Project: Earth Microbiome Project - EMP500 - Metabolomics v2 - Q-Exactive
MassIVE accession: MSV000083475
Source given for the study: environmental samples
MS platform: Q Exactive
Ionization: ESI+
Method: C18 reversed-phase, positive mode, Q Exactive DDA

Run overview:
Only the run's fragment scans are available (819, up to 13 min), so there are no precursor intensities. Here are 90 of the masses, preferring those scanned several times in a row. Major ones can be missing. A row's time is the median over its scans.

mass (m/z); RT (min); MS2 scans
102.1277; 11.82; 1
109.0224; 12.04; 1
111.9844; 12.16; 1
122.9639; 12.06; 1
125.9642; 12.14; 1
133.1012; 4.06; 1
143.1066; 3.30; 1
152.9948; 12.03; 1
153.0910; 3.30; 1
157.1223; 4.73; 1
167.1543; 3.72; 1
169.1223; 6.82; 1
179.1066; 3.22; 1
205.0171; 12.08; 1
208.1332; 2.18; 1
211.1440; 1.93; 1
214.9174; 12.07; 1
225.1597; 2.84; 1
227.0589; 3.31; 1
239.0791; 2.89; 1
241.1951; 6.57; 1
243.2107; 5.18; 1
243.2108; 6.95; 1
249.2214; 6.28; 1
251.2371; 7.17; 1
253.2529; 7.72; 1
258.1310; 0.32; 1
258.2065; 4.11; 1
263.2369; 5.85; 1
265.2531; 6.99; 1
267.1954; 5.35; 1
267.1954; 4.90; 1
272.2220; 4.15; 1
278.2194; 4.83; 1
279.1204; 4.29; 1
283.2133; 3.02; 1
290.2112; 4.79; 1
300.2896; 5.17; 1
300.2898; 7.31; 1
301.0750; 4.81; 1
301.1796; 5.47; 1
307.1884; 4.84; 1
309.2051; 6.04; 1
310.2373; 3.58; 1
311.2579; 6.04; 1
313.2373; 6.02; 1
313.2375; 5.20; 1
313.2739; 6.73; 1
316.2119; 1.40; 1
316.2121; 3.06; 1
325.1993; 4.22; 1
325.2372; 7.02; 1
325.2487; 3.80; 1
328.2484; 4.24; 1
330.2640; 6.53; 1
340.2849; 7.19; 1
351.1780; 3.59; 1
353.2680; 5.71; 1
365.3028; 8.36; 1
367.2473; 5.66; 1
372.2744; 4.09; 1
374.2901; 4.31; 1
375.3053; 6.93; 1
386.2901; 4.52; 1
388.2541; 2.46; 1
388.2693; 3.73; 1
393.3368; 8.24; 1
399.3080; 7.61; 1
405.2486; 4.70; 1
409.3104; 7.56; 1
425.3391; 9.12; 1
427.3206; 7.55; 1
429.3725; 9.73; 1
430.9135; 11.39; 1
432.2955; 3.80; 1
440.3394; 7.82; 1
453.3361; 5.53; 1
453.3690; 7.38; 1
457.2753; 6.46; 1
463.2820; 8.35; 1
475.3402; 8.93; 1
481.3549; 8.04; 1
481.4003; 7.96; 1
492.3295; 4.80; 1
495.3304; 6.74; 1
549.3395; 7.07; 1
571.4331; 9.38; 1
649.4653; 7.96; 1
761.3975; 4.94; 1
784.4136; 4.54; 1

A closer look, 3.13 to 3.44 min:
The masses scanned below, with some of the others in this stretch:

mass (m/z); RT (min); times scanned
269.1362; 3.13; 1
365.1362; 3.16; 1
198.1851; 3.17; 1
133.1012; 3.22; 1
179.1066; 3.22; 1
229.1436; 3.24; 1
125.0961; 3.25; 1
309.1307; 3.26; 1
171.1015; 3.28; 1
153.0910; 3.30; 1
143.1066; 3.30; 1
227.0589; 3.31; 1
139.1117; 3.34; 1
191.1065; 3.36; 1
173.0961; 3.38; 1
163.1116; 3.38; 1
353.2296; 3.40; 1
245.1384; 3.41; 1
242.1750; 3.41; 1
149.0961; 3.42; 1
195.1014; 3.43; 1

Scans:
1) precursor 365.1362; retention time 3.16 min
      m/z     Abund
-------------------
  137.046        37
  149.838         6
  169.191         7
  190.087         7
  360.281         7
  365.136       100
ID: Tentative composition C20H22NaO5+. This ion alone may not settle the call.

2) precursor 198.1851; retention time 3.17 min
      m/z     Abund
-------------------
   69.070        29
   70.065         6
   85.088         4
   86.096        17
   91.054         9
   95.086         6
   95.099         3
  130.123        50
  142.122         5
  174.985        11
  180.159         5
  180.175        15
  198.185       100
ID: Likely formula C12H23NO ([M+H]+, ion C12H24NO+). Estimated probability 0.84.
Peak formulas, by exact mass:
  198.185 C12H24NO+ precursor
  180.175 C12H22N+ loss of H2O
  142.122 C8H16NO+ loss of C4H8
  130.123 C7H16NO+ loss of C5H8
  95.086 C7H11+
  91.054 C7H7+
  86.096 C5H12N+
  70.065 C4H8N+
  69.070 C5H9+

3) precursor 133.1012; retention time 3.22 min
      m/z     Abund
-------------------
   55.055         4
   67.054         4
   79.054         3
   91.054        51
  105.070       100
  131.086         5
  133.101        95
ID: Composition C10H13+; not identified further. Estimated probability 1.00.
Peak formulas, by exact mass:
  105.070 C8H9+ loss of C2H4
  91.054 C7H7+ loss of C3H6
  67.054 C5H7+ loss of C5H6

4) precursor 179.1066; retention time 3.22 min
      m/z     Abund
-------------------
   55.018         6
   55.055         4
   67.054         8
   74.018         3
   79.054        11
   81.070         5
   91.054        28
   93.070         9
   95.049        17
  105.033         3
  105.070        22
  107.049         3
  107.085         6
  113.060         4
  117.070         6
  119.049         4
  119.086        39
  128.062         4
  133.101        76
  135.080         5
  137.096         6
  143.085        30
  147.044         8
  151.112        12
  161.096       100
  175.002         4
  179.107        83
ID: Likely formula C11H14O2 ([M+H]+, ion C11H15O2+). Estimated probability 0.79.
Peak formulas, by exact mass:
  179.107 C11H15O2+ precursor
  161.096 C11H13O+ loss of H2O
  151.112 C10H15O+ loss of CO
  143.085 C11H11+ loss of 2 H2O
  137.096 C9H13O+ loss of C2H2O
  135.080 C9H11O+ loss of C2H4O
  119.086 C9H11+ loss of C2H4O2
  117.070 C9H9+ loss of C2H6O2
  113.060 C6H9O2+ loss of C5H6
  107.085 C8H11+ loss of C3H4O2
  105.070 C8H9+ loss of C3H6O2
  95.049 C6H7O+ loss of C5H8O
  93.070 C7H9+ loss of C4H6O2
  91.054 C7H7+ loss of C4H8O2
  81.070 C6H9+ loss of C5H6O2
  79.054 C6H7+
  67.054 C5H7+
  55.055 C4H7+
  55.018 C3H3O+

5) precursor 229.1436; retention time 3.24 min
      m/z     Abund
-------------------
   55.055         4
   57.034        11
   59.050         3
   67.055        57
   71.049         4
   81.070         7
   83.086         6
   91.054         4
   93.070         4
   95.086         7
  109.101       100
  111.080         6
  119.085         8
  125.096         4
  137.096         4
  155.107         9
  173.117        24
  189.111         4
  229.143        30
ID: Likely formula C12H20O4 ([M+H]+, ion C12H21O4+). Estimated probability 0.95.
Peak formulas, by exact mass:
  229.143 C12H21O4+ precursor
  173.117 C9H17O3+ loss of C3H4O
  155.107 C9H15O2+ loss of C3H6O2
  119.085 C9H11+
  111.080 C7H11O+
  109.101 C8H13+
  95.086 C7H11+
  93.070 C7H9+
  91.054 C7H7+
  83.086 C6H11+
  81.070 C6H9+
  67.055 C5H7+
  57.034 C3H5O+

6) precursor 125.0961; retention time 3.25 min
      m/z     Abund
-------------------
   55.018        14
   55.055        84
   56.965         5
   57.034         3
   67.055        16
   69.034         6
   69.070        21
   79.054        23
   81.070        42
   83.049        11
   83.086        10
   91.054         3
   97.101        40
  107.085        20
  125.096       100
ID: Composition C8H13O+; not identified further. Estimated probability 1.00.
Peak formulas, by exact mass:
  125.096 C8H13O+ precursor
  107.085 C8H11+ loss of H2O
  97.101 C7H13+ loss of CO
  91.054 C7H7+
  83.086 C6H11+ loss of C2H2O
  83.049 C5H7O+ loss of C3H6
  81.070 C6H9+ loss of C2H4O
  79.054 C6H7+ loss of C2H6O
  69.070 C5H9+ loss of C3H4O
  69.034 C4H5O+ loss of C4H8
  67.055 C5H7+ loss of C3H6O
  55.055 C4H7+ loss of C4H6O
  55.018 C3H3O+ loss of C5H10

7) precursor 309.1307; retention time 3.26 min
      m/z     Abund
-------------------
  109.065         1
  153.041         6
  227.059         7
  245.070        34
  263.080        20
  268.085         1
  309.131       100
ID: Tentative composition C14H22NaO6+. This ion alone may not settle the call.

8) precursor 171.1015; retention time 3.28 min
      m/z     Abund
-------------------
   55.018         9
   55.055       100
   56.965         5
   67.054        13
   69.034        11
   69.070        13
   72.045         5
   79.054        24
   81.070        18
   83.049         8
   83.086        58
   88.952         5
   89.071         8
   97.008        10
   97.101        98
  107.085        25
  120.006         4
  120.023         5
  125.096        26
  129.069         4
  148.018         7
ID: Composition C9H15O3+; not identified further. Estimated probability 1.00. Likely class: Lactones.
Peak formulas, by exact mass:
  125.096 C8H13O+ loss of CH2O2
  107.085 C8H11+ loss of CH2O2 + H2O
  97.101 C7H13+ loss of C2H2O3
  83.086 C6H11+ loss of C3H4O3
  83.049 C5H7O+ loss of C4H8O2
  81.070 C6H9+ loss of C3H6O3
  79.054 C6H7+ loss of C3H8O3
  69.070 C5H9+
  69.034 C4H5O+
  67.054 C5H7+
  55.055 C4H7+
  55.018 C3H3O+

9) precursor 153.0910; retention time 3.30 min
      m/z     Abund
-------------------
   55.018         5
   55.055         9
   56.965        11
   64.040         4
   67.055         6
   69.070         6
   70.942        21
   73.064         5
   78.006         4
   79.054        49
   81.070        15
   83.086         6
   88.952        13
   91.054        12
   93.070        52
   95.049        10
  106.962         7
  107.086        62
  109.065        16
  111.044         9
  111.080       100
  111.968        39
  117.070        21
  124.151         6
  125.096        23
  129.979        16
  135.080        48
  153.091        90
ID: Composition C9H13O2+; not identified further. Estimated probability 1.00.
Peak formulas, by exact mass:
  153.091 C9H13O2+ precursor
  135.080 C9H11O+ loss of H2O
  125.096 C8H13O+ loss of CO
  117.070 C9H9+ loss of 2 H2O
  111.080 C7H11O+ loss of C2H2O
  111.044 C6H7O2+ loss of C3H6
  109.065 C7H9O+ loss of C2H4O
  107.086 C8H11+ loss of CH2O2
  95.049 C6H7O+ loss of C3H6O
  93.070 C7H9+ loss of C2H4O2
  91.054 C7H7+ loss of C2H6O2
  83.086 C6H11+ loss of C3H2O2
  81.070 C6H9+ loss of C3H4O2
  79.054 C6H7+ loss of C3H6O2
  69.070 C5H9+ loss of C4H4O2
  67.055 C5H7+ loss of C4H6O2
  55.055 C4H7+ loss of C5H6O2
  55.018 C3H3O+ loss of C6H10O

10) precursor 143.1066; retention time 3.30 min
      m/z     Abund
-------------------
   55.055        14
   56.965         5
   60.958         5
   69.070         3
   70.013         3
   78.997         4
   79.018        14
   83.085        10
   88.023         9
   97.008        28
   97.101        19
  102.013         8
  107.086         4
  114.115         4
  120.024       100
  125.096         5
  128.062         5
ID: Likely formula C8H14O2 ([M+H]+, ion C8H15O2+). Much of the strong signal is not assigned to this ion.

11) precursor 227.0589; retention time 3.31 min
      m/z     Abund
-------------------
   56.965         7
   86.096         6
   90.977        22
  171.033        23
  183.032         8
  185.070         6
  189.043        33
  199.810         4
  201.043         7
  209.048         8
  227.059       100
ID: Likely metal adduct ion. This scan alone may not settle the call. Estimated probability 0.95.

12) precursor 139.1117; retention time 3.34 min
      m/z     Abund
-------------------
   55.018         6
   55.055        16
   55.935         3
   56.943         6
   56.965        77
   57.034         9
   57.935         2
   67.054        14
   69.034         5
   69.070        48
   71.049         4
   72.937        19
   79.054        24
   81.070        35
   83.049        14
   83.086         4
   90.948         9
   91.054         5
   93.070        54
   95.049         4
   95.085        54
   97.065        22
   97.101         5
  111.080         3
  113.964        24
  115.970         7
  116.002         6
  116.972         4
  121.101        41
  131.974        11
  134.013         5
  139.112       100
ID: Composition C9H15O+; not identified further. Estimated probability 1.00.
Peak formulas, by exact mass:
  139.112 C9H15O+ precursor
  111.080 C7H11O+ loss of C2H4
  97.101 C7H13+ loss of C2H2O
  97.065 C6H9O+ loss of C3H6
  95.085 C7H11+ loss of C2H4O
  95.049 C6H7O+ loss of C3H8
  93.070 C7H9+ loss of C2H6O
  91.054 C7H7+
  83.086 C6H11+ loss of C3H4O
  83.049 C5H7O+ loss of C4H8
  81.070 C6H9+ loss of C3H6O
  79.054 C6H7+ loss of C3H8O
  71.049 C4H7O+ loss of C5H8
  69.070 C5H9+ loss of C4H6O
  69.034 C4H5O+ loss of C5H10
  67.054 C5H7+ loss of C4H8O
  57.034 C3H5O+ loss of C6H10
  55.055 C4H7+ loss of C5H8O
  55.018 C3H3O+ loss of C6H12
Candidates, with the chance of each:
  Trans,cis-2,6-Nonadienal, CCC=CCCC=CC=O as [M+H]+: 0.10
  4-Hydroxynonenal, CCCCCC(O)C=CC=O as [M+H-H2O]+: 0.05
  2-prop-2-enylcyclohexan-1-one, C=CCC1CCCCC1=O as [M+H]+: 0.03
  something else: 0.82

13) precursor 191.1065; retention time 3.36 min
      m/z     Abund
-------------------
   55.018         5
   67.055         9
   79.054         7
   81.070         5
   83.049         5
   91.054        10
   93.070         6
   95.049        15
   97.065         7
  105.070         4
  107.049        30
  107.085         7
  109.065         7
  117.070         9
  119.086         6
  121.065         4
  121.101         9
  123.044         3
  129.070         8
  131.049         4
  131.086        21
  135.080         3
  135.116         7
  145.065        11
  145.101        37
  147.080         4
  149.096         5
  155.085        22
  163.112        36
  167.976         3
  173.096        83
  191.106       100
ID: Composition C12H15O2+; not identified further. Estimated probability 1.00.
Peak formulas, by exact mass:
  191.106 C12H15O2+ precursor
  173.096 C12H13O+ loss of H2O
  163.112 C11H15O+ loss of CO
  155.085 C12H11+ loss of 2 H2O
  149.096 C10H13O+ loss of C2H2O
  147.080 C10H11O+ loss of C2H4O
  145.101 C11H13+ loss of CH2O2
  145.065 C10H9O+ loss of C2H6O
  131.086 C10H11+ loss of C2H4O2
  131.049 C9H7O+ loss of C3H8O
  129.070 C10H9+ loss of C2H6O2
  121.065 C8H9O+ loss of C4H6O
  119.086 C9H11+ loss of C3H4O2
  117.070 C9H9+ loss of C3H6O2
  109.065 C7H9O+ loss of C5H6O
  107.085 C8H11+ loss of C4H4O2
  107.049 C7H7O+ loss of C5H8O
  105.070 C8H9+ loss of C4H6O2
  97.065 C6H9O+ loss of C6H6O
  95.049 C6H7O+ loss of C6H8O
  93.070 C7H9+ loss of C5H6O2
  91.054 C7H7+
  83.049 C5H7O+
  81.070 C6H9+
  79.054 C6H7+
  67.055 C5H7+
  55.018 C3H3O+
Candidates, with the chance of each:
  CCC=Cc1oc(O)c2c1CCC=C2 as [M+H]+: 0.09
  O=C1CC2CCC(=O)C2CC=CCCO1 as [M+H-H2O]+: 0.05
  O=C(O)CCCCCCC1=CC=CC1=O as [M+H-H2O]+ (in silico): 0.04
  something else: 0.82

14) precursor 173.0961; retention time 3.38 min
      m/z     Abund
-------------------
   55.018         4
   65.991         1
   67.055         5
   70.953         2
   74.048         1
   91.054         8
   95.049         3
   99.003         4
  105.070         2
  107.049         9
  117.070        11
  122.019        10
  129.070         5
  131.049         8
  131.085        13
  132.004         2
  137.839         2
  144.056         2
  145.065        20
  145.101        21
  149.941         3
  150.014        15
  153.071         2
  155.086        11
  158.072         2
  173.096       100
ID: Composition C12H13O+; not identified further. Estimated probability 1.00.
Peak formulas, by exact mass:
  173.096 C12H13O+ precursor
  158.072 C11H10O+•
  155.086 C12H11+ loss of H2O
  145.101 C11H13+ loss of CO
  145.065 C10H9O+ loss of C2H4
  144.056 C10H8O+•
  131.085 C10H11+ loss of C2H2O
  131.049 C9H7O+ loss of C3H6
  129.070 C10H9+ loss of C2H4O
  117.070 C9H9+ loss of C3H4O
  107.049 C7H7O+ loss of C5H6
  105.070 C8H9+ loss of C4H4O
  95.049 C6H7O+ loss of C6H6
  91.054 C7H7+ loss of C5H6O
  67.055 C5H7+
  55.018 C3H3O+
Candidates for C12H14O2 [M+H-H2O]+, with the chance of each:
  Ligustilide, CCCC=C1OC(=O)C2=C1CCC=C2: 0.07
  1-(2-methyl-1-benzofuran-3-yl)propan-1-ol, CCC(O)c1c(C)oc2ccccc12: 0.04
  6,7,8,9-tetrahydro-5aH-dibenzofuran-9a-ol, OC12CCCCC1Oc1ccccc12: 0.04
  something else: 0.85

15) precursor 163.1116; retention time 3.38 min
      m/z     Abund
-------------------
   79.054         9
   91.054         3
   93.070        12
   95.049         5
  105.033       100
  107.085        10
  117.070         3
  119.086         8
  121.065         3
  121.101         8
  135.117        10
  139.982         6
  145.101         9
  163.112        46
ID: Composition C11H15O+; not identified further. Estimated probability 1.00.
Peak formulas, by exact mass:
  163.112 C11H15O+ precursor
  145.101 C11H13+ loss of H2O
  119.086 C9H11+ loss of C2H4O
  107.085 C8H11+ loss of C3H4O
  105.033 C7H5O+ loss of C4H10
  95.049 C6H7O+ loss of C5H8
  93.070 C7H9+ loss of C4H6O
  79.054 C6H7+ loss of C5H8O

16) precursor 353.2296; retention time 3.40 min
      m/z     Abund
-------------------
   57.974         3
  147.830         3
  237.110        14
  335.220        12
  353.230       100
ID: Tentative composition C18H34NaO5+. Estimated probability 0.90.
Peak formulas, by exact mass:
  353.230 C18H34NaO5+ precursor
  335.220 C18H32NaO4+ loss of H2O
  237.110 C11H18NaO4+

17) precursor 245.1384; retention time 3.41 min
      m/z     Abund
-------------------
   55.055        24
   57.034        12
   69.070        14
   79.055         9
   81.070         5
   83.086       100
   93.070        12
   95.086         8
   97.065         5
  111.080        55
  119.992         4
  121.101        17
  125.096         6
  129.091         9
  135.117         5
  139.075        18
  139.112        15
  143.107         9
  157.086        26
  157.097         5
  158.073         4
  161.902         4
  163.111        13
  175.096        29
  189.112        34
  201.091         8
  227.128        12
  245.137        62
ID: Likely formula C12H20O5 ([M+H]+, ion C12H21O5+). Estimated probability 0.83.
Peak formulas, by exact mass:
  245.137 C12H21O5+ precursor
  227.128 C12H19O4+ loss of H2O
  189.112 C9H17O4+ loss of C3H4O
  175.096 C8H15O4+ loss of C4H6O
  163.111 C11H15O+
  157.086 C8H13O3+ loss of C4H8O2
  143.107 C8H15O2+
  139.112 C9H15O+
  139.075 C8H11O2+
  129.091 C7H13O2+
  125.096 C8H13O+
  111.080 C7H11O+
  97.065 C6H9O+
  95.086 C7H11+
  93.070 C7H9+
  83.086 C6H11+
  81.070 C6H9+
  79.055 C6H7+
  69.070 C5H9+
  57.034 C3H5O+
  55.055 C4H7+

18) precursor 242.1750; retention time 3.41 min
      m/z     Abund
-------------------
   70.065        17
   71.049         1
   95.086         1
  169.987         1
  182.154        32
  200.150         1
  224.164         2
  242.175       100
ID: Likely formula C13H23NO3 ([M+H]+, ion C13H24NO3+). Estimated probability 0.75.
Peak formulas, by exact mass:
  242.175 C13H24NO3+ precursor
  224.164 C13H22NO2+ loss of H2O
  182.154 C11H20NO+ loss of C2H4O2
  70.065 C4H8N+

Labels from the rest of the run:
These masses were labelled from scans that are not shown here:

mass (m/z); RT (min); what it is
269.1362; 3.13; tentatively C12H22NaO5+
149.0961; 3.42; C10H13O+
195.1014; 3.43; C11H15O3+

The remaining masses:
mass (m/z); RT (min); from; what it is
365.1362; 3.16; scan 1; tentatively C20H22NaO5+
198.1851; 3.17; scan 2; probably C12H23NO [M+H]+
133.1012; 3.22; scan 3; C10H13+
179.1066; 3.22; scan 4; probably C11H14O2 [M+H]+
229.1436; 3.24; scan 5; probably C12H20O4 [M+H]+
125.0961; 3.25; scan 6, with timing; probably [M+H-H2O]+ of the molecule that gives 143.1066 (C8H14O2)
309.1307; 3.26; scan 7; tentatively C14H22NaO6+
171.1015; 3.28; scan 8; C9H15O3+
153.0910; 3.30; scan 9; C9H13O2+
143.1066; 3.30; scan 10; probably C8H14O2 [M+H]+ (the spectrum may be mixed)
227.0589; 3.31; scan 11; probably a metal adduct ion
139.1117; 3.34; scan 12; C9H15O+
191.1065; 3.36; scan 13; C12H15O2+
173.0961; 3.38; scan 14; C12H13O+
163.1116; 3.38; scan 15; C11H15O+
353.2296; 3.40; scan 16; tentatively C18H34NaO5+
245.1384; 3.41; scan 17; probably C12H20O5 [M+H]+
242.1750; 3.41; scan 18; probably C13H23NO3 [M+H]+

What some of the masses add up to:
- At 3.30 min, 2 masses probably come from one molecule, C8H14O2: 143.1066 [M+H]+ and 125.0961 [M+H-H2O]+.